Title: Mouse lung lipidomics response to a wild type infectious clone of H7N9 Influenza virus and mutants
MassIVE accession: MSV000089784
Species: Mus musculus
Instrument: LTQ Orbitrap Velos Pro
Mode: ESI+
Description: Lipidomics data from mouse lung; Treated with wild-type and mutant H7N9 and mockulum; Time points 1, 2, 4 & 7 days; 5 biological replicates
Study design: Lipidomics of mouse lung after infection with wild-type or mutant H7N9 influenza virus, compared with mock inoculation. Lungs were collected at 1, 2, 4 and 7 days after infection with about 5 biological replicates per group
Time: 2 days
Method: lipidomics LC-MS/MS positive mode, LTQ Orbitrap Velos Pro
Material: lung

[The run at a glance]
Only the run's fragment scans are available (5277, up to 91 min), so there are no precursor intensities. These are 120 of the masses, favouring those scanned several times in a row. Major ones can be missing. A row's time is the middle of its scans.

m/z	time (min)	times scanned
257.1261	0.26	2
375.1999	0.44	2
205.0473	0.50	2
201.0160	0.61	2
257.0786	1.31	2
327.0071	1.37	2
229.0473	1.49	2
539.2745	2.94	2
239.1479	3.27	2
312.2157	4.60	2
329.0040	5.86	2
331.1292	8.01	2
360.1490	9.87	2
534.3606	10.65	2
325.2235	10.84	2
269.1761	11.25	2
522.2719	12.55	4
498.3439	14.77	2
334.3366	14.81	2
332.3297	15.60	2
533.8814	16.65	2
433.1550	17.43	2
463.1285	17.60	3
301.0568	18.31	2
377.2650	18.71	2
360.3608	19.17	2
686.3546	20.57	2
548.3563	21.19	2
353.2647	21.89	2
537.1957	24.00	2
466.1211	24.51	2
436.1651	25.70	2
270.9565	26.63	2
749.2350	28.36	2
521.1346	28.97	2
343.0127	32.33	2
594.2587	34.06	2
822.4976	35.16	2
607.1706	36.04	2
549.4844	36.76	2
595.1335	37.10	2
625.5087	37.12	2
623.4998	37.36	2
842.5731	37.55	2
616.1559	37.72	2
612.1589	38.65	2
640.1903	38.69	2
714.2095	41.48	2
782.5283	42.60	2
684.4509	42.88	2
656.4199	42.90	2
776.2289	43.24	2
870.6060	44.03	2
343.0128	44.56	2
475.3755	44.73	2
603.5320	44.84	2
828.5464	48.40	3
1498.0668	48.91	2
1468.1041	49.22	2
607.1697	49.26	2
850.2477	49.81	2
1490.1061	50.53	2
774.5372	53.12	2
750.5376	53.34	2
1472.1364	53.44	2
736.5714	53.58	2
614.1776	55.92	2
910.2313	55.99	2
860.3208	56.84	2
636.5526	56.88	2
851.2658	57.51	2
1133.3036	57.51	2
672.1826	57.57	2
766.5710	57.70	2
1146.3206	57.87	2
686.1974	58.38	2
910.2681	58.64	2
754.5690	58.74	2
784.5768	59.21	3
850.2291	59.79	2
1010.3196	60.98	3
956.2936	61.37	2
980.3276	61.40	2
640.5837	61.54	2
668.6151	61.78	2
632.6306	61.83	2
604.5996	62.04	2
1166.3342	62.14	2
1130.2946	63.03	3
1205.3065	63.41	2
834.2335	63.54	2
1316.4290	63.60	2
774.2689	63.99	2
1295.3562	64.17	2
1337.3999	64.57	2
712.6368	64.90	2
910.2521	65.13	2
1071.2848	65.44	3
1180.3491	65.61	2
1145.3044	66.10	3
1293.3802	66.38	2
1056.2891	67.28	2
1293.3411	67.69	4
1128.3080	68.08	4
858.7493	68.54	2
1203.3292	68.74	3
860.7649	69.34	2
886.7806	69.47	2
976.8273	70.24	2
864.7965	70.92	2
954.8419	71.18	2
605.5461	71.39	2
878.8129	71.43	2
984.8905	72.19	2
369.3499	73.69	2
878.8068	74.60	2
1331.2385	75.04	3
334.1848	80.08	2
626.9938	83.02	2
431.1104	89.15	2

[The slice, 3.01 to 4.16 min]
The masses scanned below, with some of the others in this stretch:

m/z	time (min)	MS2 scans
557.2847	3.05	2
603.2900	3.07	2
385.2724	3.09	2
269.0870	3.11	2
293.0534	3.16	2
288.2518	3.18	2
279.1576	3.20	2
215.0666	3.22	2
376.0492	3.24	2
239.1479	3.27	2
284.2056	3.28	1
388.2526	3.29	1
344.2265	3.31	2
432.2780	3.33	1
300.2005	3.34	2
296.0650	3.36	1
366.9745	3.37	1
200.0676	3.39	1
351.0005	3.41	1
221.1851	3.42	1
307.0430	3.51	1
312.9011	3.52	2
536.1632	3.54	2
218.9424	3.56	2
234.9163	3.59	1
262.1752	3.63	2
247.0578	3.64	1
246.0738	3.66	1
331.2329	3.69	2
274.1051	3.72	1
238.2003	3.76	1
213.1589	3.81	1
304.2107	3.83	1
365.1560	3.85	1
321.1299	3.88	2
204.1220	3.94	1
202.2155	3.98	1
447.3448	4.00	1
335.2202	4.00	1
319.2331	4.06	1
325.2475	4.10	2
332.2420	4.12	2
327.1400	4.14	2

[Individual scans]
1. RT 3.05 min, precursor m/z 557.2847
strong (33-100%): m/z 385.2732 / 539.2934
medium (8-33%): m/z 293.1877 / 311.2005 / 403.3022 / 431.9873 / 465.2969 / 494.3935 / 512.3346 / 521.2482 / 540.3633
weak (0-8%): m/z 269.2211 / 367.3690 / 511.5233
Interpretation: Probably LPG 22:6, C28H45O9P, as [M+H]+. This scan alone may not settle the call. Estimated probability 0.79.
Peak formulas, by exact mass:
- 311.2005: C21H27O2+
- 385.2732: C25H37O3+
- 403.3022: C22H43O6+

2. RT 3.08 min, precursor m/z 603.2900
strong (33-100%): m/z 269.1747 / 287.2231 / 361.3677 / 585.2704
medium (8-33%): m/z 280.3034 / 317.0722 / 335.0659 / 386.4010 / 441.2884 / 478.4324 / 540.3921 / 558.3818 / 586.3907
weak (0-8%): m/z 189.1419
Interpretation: Best ion formula, uncertain: C29H48O11P+. This scan alone may not settle the call.

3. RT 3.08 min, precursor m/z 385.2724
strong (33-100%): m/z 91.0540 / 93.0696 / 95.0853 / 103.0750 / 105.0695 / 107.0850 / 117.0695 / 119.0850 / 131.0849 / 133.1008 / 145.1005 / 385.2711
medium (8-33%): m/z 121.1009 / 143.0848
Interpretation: The ion is C25H37O3+. Estimated probability 1.00.
Peak formulas, by exact mass:
- 91.0540: C7H7+
- 93.0696: C7H9+
- 95.0853: C7H11+
- 103.0750: C5H11O2+
- 105.0695: C8H9+
- 107.0850: C8H11+
- 117.0695: C9H9+
- 119.0850: C9H11+
- 121.1009: C9H13+
- 131.0849: C10H11+
- 133.1008: C10H13+
- 143.0848: C11H11+
- 145.1005: C11H13+
- 385.2711: C25H37O3+ (precursor)

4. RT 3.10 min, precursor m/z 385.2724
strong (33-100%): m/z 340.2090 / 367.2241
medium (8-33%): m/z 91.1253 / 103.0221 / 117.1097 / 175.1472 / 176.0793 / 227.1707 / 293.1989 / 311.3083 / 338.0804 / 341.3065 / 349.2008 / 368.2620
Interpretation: Best ion formula, uncertain: C25H37O3+. This scan alone may not settle the call. Much of the strong signal is not assigned to this ion.

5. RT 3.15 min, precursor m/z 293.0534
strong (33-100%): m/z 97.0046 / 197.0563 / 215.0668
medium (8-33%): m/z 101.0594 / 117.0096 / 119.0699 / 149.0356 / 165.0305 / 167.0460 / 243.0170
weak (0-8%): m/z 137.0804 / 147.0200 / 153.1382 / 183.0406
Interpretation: Tentative formulas, best first: C7H19O8P2+ 0.22. Low-mass fragments fit 119.0699 C5H11O3+.

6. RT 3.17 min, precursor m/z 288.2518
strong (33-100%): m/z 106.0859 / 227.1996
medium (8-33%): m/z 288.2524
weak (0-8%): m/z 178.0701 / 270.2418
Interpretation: Likely Lauryl diethanolamide, CCCCCCCCCCCC(=O)N(CCO)CCO or a close isomer (C16H33NO3, [M+H]+). Estimated probability 0.83. Likely class: Fatty Acyls.
Peak formulas, by exact mass:
- 106.0859: C4H12NO2+
- 227.1996: C14H27O2+
- 270.2418: C16H32NO2+
- 288.2524: C16H34NO3+ (precursor)
Chance of each structure for C16H33NO3 [M+H]+:
- Lauryl diethanolamide, CCCCCCCCCCCC(=O)N(CCO)CCO: 0.43
- something else: 0.57

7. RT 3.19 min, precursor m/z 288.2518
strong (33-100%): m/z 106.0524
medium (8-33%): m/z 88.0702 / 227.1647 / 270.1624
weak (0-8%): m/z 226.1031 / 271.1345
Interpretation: Best ion formula, uncertain: C16H34NO3+. Much of the strong signal is not assigned to this ion.

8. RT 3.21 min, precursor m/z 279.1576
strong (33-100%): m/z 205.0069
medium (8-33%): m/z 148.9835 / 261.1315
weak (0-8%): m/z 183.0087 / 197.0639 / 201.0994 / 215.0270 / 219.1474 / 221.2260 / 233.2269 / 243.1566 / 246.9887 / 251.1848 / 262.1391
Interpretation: The ion is C16H23O4+. This scan alone may not settle the call. Much of the strong signal is not assigned to this ion.

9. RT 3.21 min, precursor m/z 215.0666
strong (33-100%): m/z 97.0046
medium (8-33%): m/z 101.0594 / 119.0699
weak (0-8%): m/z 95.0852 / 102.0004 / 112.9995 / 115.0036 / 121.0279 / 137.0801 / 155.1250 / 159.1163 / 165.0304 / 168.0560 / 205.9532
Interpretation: Best ion formula, uncertain: C6H16O6P+. Estimated probability 0.68. Likely class: Organic phosphonic acids and derivatives.
Peak formulas, by exact mass:
- 97.0046: CH6O3P+
- 101.0594: C5H9O2+
- 119.0699: C5H11O3+
- 165.0304: C5H10O4P+

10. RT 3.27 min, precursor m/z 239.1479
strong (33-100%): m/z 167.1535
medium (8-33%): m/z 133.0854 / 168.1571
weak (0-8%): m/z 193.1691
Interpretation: The ion is C10H23O6+. This scan alone may not settle the call.

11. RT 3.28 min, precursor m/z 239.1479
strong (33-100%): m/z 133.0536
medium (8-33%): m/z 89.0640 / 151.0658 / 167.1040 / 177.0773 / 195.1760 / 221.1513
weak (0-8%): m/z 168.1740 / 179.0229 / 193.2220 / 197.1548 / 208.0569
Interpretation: The ion is C10H23O6+. This scan alone may not settle the call. Much of the strong signal is not assigned to this ion.

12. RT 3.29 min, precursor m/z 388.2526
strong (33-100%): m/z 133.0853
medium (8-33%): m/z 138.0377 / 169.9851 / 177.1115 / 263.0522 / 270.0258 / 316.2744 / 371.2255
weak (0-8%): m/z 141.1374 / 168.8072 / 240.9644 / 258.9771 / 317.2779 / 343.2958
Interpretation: [M+NH4]+ of C16H34O9; best candidate, uncertain: Octaethylene glycol, OCCOCCOCCOCCOCCOCCOCCOCCO. Estimated probability 0.70.
Peak formulas, by exact mass:
- 133.0853: C6H13O3+
- 177.1115: C8H17O4+
- 371.2255: C16H35O9+
Chance of each structure for C16H34O9 [M+NH4]+:
- Octaethylene glycol, OCCOCCOCCOCCOCCOCCOCCOCCO: 0.70
- something else: 0.30

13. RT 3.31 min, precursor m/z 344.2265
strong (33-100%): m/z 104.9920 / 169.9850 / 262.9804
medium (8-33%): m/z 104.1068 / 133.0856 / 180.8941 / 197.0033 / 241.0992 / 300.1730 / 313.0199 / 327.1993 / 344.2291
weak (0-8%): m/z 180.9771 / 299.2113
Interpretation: The ion is C14H34NO8+. Much of the strong signal is not assigned to this ion.

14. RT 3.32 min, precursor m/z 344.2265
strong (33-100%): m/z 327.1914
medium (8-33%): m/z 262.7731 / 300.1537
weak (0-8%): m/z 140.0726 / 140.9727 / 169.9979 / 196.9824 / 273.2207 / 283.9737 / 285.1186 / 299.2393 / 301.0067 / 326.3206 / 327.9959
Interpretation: The ion is C14H34NO8+. This scan alone may not settle the call.

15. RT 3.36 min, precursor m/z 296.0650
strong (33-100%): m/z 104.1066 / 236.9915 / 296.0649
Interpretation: [M+K]+ of C8H20NO6P; best candidate, uncertain: Glycero-3-phosphocholine, C[N+](C)(C)CCOP(=O)([O-])OCC(O)CO. This scan alone may not settle the call. Estimated probability 0.63.
Peak formulas, by exact mass:
- 104.1066: C5H14NO+
- 236.9915: C5H11KO6P+
- 296.0649: C8H20KNO6P+ (precursor)
Chance of each structure for C8H20NO6P [M+K]+:
- Glycero-3-phosphocholine, C[N+](C)(C)CCOP(=O)([O-])OCC(O)CO: 0.63
- something else: 0.37

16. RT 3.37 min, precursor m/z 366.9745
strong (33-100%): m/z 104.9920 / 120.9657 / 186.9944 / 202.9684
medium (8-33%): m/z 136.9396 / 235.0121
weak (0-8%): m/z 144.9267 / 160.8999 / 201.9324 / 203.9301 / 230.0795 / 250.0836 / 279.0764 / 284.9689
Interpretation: Likely salt cluster ion: C6H12O10PNa4+. Estimated probability 0.93.

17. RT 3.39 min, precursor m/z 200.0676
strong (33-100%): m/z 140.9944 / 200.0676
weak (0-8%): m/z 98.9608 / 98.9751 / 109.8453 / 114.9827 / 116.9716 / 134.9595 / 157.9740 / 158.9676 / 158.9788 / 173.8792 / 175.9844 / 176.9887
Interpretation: Tentative formulas, best first: C5H15NO5P+ 0.10. Precursor loses C3H9N to 140.9944.

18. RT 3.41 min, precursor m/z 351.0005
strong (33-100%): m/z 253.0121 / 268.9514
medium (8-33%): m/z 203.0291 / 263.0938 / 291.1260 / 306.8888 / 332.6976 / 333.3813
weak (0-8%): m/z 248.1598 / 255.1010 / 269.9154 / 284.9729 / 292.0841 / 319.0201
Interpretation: Likely salt cluster ion: C8H12O8Na5+. This scan alone may not settle the call. Estimated probability 0.88.

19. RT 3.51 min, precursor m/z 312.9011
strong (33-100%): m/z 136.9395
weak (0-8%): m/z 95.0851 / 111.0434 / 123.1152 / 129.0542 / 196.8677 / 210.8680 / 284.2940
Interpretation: Likely inorganic or metal-containing ion. Estimated probability 0.80.

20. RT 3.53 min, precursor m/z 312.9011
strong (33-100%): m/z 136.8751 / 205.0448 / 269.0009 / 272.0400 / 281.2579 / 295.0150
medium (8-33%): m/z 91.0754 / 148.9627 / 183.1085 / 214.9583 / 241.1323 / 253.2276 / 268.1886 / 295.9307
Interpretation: Likely inorganic or metal-containing ion. This scan alone may not settle the call. Estimated probability 0.78.

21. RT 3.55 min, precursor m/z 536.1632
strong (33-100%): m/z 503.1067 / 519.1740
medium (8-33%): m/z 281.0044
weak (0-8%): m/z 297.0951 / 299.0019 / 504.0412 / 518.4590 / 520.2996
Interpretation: Likely siloxane background ion. This scan alone may not settle the call. Estimated probability 0.93.

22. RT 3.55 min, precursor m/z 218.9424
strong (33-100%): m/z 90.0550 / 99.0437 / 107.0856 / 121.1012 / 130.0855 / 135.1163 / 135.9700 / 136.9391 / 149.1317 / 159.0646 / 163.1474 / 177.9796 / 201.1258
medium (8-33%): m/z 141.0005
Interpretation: No confident match or formula.

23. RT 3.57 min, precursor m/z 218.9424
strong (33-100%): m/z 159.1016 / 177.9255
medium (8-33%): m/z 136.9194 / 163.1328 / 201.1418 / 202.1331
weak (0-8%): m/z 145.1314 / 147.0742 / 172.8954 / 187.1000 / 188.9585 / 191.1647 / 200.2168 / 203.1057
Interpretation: Not annotated.

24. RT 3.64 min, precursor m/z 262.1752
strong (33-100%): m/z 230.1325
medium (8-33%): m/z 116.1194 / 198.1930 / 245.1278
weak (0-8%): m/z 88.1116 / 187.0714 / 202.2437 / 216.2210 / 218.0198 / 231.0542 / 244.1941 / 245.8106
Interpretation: Best ion formula, uncertain: C11H24N3O4+. This scan alone may not settle the call. Much of the strong signal is not assigned to this ion.

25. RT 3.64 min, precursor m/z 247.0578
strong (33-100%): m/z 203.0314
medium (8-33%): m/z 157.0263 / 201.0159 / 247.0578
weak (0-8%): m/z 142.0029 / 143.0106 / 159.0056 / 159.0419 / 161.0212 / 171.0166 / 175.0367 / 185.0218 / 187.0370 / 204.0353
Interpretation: Tentative formulas, best first: C7H12N4O4P+ 0.46. Precursor loses C2H6O to 201.0159.

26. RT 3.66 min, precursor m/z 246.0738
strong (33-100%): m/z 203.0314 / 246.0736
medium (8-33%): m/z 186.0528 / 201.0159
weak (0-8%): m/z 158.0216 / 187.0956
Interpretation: Precursor loses C2H4O2 to 186.0528.

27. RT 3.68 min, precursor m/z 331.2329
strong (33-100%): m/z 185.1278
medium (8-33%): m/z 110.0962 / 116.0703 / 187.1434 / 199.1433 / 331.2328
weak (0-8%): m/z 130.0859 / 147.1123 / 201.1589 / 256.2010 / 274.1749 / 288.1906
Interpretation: Tentative formulas, best first: C15H31N4O4+ 0.43. Low-mass fragments fit 116.0703 C5H10NO2+, 110.0962 C7H12N+.

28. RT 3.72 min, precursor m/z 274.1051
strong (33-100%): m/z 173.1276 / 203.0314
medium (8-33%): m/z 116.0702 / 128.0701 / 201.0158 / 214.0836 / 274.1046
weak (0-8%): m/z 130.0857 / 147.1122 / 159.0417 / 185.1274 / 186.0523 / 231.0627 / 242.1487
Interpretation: Low-mass fragments fit 116.0702 C5H10NO2+.

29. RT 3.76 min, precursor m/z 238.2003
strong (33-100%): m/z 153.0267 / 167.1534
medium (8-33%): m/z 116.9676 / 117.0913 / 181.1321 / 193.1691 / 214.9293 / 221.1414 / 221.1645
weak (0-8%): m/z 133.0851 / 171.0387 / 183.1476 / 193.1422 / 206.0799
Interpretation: Low-mass fragments fit 167.1534 C10H19N2+.

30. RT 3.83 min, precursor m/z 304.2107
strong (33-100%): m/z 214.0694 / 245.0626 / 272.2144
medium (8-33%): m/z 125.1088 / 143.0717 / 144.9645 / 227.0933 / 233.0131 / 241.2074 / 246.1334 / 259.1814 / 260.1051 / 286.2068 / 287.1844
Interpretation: The ion is C15H30NO5+. This scan alone may not settle the call. Much of the strong signal is not assigned to this ion.

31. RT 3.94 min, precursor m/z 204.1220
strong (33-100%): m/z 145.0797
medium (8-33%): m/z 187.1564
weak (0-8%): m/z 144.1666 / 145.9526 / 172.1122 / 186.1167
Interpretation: Best ion formula, uncertain: C9H18NO4+. Much of the strong signal is not assigned to this ion.

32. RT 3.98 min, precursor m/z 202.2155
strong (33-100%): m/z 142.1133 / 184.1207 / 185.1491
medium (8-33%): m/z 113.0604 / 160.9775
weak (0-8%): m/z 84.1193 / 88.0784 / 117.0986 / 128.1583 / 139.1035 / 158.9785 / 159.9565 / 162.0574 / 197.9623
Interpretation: Best ion formula, uncertain: C12H28NO+. Much of the strong signal is not assigned to this ion.

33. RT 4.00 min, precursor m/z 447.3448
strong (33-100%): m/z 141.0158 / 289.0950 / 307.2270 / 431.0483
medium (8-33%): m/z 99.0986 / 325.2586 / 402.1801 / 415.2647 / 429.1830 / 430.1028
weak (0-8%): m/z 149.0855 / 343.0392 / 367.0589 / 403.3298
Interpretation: Best ion formula, uncertain: C28H47O4+. Much of the strong signal is not assigned to this ion.

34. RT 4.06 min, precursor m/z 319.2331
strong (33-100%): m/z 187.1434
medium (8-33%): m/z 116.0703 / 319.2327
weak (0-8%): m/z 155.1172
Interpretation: C14H31N4O4+; most likely C14H30N4O4 as [M+H]+. No structure assigned. Estimated probability 0.86.
Peak formulas, by exact mass:
- 116.0703: C5H10NO2+
- 187.1434: C9H19N2O2+
- 319.2327: C14H31N4O4+ (precursor)
Chance of each structure for C14H30N4O4 [M+H]+:
- COC(=O)NCCCNCCCCNCCCNC(=O)OC (in silico): 0.20
- something else: 0.80

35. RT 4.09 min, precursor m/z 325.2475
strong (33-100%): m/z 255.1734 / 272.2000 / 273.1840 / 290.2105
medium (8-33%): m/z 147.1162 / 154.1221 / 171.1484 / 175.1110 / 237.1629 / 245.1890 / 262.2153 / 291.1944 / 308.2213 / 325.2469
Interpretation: Best ion formula, uncertain: C18H33N2O3+. This scan alone may not settle the call. Estimated probability 0.71.
Peak formulas, by exact mass:
- 147.1162: C11H15+
- 154.1221: C9H16NO+
- 171.1484: C9H19N2O+
- 175.1110: C12H15O+
- 245.1890: C17H25O+
- 262.2153: C17H28NO+
- 272.2000: C18H26NO+
- 290.2105: C18H28NO2+
- 308.2213: C18H30NO3+
- 325.2469: C18H33N2O3+ (precursor)

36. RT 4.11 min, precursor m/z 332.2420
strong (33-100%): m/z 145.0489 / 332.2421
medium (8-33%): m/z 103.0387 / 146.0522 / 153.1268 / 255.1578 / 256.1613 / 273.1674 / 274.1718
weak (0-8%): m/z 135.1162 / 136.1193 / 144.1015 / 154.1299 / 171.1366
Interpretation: Tentatively the lipid CAR 10:0;O (C17H33NO5, [M+H]+). Estimated probability 0.58.
Peak formulas, by exact mass:
- 103.0387: C4H7O3+
- 135.1162: C10H15+
- 144.1015: C7H14NO2+
- 145.0489: C6H9O4+
- 153.1268: C10H17O+
- 171.1366: C10H19O2+
- 255.1578: C14H23O4+
- 273.1674: C14H25O5+
- 332.2421: C17H34NO5+ (precursor)

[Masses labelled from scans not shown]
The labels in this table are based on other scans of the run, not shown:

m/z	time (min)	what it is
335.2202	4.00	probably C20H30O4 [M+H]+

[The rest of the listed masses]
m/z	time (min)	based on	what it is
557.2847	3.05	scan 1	likely LPG 22:6, C28H45O9P [M+H]+
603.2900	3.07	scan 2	tentatively C29H48O11P+
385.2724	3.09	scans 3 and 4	C25H37O3+
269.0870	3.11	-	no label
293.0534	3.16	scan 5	no label
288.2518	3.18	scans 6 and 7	likely Lauryl diethanolamide or an isomer, C16H33NO3 [M+H]+, usually a lab contaminant
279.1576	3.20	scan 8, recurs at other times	probably C16H23O4+ (the spectrum may be mixed) (perhaps background, or a peak's tail)
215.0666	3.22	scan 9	tentatively C6H16O6P+
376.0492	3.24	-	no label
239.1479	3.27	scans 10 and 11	probably C10H23O6+
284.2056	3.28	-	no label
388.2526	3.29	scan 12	tentatively Octaethylene glycol, C16H34O9 [M+NH4]+, usually a lab contaminant
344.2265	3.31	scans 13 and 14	probably C14H34NO8+ (the spectrum may be mixed)
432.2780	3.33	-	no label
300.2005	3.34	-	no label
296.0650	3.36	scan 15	tentatively Glycero-3-phosphocholine, C8H20NO6P [M+K]+
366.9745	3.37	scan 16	probably a salt cluster ion
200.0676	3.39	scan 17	no label
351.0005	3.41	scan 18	probably a salt cluster ion
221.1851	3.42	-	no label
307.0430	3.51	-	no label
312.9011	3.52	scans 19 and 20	probably an inorganic or metal-containing ion
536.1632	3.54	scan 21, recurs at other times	probably a siloxane background ion (perhaps background, or a peak's tail)
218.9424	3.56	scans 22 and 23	no label
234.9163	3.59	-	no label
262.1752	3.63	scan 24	tentatively C11H24N3O4+ (the spectrum may be mixed)
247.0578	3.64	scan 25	no label
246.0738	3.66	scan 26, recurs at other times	no label (perhaps background, or a peak's tail)
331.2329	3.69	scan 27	no label
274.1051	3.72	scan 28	no label
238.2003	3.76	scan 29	no label
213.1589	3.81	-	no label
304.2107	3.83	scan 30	probably C15H30NO5+ (the spectrum may be mixed)
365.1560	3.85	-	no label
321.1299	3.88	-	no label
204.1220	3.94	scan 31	tentatively C9H18NO4+ (the spectrum may be mixed)
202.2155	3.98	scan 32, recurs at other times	tentatively C12H28NO+ (the spectrum may be mixed) (perhaps background, or a peak's tail)
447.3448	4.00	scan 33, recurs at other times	tentatively C28H47O4+ (the spectrum may be mixed) (perhaps background, or a peak's tail)
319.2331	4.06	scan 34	probably C14H30N4O4 [M+H]+
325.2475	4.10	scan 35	tentatively C18H33N2O3+
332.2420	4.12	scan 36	tentatively CAR 10:0;O, C17H33NO5 [M+H]+
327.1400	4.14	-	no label